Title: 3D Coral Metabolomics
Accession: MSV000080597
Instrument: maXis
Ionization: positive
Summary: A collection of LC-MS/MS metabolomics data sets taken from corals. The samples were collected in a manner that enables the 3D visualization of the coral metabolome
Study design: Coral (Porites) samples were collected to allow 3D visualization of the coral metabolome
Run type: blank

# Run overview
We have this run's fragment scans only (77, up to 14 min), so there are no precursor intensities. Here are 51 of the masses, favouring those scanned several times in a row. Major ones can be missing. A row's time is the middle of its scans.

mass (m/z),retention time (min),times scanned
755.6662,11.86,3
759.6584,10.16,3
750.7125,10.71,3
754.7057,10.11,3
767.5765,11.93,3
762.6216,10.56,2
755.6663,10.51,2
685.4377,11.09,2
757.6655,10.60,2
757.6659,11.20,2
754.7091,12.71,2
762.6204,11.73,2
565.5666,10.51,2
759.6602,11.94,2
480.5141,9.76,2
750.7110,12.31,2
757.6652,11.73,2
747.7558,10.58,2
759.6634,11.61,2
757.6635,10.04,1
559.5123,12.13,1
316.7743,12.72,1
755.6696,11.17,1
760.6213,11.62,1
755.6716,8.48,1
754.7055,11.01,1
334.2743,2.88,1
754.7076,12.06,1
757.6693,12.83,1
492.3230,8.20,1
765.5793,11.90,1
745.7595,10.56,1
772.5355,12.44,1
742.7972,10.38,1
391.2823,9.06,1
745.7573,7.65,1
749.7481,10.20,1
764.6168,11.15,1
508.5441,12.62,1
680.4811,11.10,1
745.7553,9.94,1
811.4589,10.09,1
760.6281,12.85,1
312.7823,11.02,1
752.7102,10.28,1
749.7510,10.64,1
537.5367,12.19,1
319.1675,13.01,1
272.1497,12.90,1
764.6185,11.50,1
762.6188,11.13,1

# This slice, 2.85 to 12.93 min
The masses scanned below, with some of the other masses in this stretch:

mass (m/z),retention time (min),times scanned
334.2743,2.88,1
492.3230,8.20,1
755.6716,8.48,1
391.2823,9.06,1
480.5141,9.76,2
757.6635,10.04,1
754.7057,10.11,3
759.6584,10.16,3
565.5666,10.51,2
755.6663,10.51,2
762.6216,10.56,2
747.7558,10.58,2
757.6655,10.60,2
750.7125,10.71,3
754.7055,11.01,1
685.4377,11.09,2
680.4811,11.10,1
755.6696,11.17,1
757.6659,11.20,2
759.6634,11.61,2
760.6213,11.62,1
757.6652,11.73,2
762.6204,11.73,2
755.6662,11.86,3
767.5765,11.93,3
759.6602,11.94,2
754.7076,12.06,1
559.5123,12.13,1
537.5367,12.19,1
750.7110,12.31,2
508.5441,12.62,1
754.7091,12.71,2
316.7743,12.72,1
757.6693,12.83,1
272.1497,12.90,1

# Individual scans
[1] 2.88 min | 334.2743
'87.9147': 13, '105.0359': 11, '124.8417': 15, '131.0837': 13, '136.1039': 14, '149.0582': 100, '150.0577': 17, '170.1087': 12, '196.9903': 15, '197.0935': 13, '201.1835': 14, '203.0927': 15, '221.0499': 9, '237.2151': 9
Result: Ion formula probably C21H36NO2+.

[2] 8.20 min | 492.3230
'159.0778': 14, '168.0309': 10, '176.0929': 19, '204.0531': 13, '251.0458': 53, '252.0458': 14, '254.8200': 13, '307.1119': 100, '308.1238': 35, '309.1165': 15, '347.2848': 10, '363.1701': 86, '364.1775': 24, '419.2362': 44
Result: Ion formula probably C30H42N3O3+.
Peaks: 363.1701 C22H23N2O3+; 419.2362 C26H31N2O3+

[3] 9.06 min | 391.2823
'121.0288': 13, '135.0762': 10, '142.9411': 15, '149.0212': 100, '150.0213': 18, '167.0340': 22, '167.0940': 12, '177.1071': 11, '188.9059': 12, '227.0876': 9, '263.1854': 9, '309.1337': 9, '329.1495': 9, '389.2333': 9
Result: Likely formula C24H38O4 ([M+H]+, ion C24H39O4+). Much of the strong signal is not assigned to this ion.

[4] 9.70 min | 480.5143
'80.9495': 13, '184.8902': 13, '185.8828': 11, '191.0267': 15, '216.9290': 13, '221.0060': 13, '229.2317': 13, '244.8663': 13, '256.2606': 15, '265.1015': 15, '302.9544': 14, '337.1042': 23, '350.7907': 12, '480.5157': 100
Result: Ion formula probably C32H66NO+. A better scan would help confirm this. Much of the strong signal is not assigned to this ion.

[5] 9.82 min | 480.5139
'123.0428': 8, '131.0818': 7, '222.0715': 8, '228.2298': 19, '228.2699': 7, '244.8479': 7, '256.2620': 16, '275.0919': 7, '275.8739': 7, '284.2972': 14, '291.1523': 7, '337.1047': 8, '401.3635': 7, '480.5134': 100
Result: Ion formula probably C32H66NO+.

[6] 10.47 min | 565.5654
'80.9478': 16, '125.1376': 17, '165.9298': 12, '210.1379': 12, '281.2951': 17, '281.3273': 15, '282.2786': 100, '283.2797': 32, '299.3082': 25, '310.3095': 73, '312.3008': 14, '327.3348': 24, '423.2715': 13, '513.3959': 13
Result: Ion formula probably C36H73N2O2+.

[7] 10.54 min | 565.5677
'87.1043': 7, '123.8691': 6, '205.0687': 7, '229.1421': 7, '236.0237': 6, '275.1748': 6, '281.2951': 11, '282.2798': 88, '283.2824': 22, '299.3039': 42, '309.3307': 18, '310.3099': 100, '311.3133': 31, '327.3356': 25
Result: Ion formula probably C36H73N2O2+.
Possible structures for C36H72N2O2 [M+H]+ (probability): 0.38 N-[2-(hexadecanoylamino)ethyl]octadecanamide, CCCCCCCCCCCCCCCCCC(=O)NCCNC(=O)CCCCCCCCCCCCCCC; 0.09 N-[4-(hexadecanoylamino)butyl]hexadecanamide, CCCCCCCCCCCCCCCC(=O)NCCCCNC(=O)CCCCCCCCCCCCCCC; 0.53 not listed
Peaks: 281.2951 C18H37N2+; 282.2798 C18H36NO+; 299.3039 C18H39N2O+; 310.3099 C20H40NO+; 327.3356 C20H43N2O+

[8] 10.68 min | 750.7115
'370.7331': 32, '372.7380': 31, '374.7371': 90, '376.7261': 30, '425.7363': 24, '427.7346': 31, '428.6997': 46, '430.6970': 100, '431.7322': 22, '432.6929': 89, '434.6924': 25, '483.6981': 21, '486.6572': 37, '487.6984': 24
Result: Ion formula probably C51H92NO2+. Much of the strong signal is not assigned to this ion.

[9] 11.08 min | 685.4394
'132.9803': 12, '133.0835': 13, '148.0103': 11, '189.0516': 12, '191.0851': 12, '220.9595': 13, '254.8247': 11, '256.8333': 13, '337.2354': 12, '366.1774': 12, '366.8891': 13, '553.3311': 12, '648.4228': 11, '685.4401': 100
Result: Ion formula probably C42H63NaO4P+. Another ion of the same compound would help confirm this.

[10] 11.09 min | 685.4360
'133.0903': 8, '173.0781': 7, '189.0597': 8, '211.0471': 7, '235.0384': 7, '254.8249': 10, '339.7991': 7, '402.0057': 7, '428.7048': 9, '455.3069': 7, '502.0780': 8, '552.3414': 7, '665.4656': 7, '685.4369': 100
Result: Ion formula C42H63NaO4P+; adduct and structure open. Another ion of the same compound would help confirm this.

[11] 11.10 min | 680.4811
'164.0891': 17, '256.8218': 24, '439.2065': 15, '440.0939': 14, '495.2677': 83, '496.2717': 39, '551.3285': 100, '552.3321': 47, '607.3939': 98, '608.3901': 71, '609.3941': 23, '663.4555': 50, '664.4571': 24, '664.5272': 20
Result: Ion formula probably C42H67NO4P+. Class: Organic phosphoric acids and derivatives.
Peaks: 439.2065 C26H32O4P+; 495.2677 C30H40O4P+; 551.3285 C34H48O4P+; 607.3939 C38H56O4P+; 608.3901 C37H55NO4P+; 663.4555 C42H64O4P+

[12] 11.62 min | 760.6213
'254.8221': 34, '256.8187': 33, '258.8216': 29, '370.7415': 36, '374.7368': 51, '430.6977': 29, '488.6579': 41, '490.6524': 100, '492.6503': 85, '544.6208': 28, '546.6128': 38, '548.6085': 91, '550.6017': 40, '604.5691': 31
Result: Ion formula probably C43H87NO7P+. Much of the strong signal is not assigned to this ion.

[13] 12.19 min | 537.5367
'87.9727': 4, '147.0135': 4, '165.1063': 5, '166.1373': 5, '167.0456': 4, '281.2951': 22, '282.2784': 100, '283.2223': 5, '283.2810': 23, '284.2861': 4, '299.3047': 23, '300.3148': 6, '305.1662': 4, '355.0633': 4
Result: Likely formula C34H68N2O2 ([M+H]+, ion C34H69N2O2+). A better scan would help confirm this.
Possible structures for C34H68N2O2 [M+H]+ (probability): 0.27 N-[2-(hexadecanoylamino)ethyl]hexadecanamide, CCCCCCCCCCCCCCCC(=O)NCCNC(=O)CCCCCCCCCCCCCCC; 0.03 2-hexyl-N-[2-(2-hexyldecanoylamino)ethyl]decanamide, CCCCCCCCC(CCCCCC)C(=O)NCCNC(=O)C(CCCCCC)CCCCCCCC; 0.70 not listed
Peaks: 281.2951 C18H37N2+; 282.2784 C18H36NO+; 299.3047 C18H39N2O+

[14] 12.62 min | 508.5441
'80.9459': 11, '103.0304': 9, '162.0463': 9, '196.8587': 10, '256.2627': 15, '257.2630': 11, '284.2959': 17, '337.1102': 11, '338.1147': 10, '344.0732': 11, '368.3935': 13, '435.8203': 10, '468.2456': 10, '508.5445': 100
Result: Ion formula probably C34H70NO+.

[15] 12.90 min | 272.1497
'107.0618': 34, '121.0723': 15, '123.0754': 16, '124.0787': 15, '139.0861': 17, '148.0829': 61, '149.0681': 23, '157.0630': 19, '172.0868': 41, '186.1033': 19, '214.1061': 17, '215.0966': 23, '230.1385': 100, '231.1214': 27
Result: Precursor loses C2H2O to 230.1385.

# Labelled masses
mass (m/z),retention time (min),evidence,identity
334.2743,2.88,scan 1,tentatively C21H36NO2+
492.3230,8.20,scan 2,tentatively C30H42N3O3+
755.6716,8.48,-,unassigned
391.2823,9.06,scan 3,probably C24H38O4 [M+H]+ (the spectrum may be mixed)
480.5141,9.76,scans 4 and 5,tentatively C32H66NO+ (the spectrum may be mixed)
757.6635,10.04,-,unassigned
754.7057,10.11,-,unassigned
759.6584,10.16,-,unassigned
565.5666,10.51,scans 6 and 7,tentatively C36H73N2O2+
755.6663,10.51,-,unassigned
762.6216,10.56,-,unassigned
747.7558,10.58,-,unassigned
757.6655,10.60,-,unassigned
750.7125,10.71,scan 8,tentatively C51H92NO2+ (the spectrum may be mixed)
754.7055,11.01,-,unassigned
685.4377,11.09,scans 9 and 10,tentatively C42H63NaO4P+
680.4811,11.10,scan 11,tentatively C42H67NO4P+
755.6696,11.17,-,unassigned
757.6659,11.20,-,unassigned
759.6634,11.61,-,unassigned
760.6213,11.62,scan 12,tentatively C43H87NO7P+ (the spectrum may be mixed)
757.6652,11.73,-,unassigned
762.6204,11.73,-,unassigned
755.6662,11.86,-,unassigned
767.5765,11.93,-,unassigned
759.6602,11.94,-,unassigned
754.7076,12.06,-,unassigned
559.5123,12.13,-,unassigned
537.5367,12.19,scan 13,probably C34H68N2O2 [M+H]+
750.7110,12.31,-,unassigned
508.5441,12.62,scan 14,tentatively C34H70NO+
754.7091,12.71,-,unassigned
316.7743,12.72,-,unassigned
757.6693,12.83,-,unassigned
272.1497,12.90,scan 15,unassigned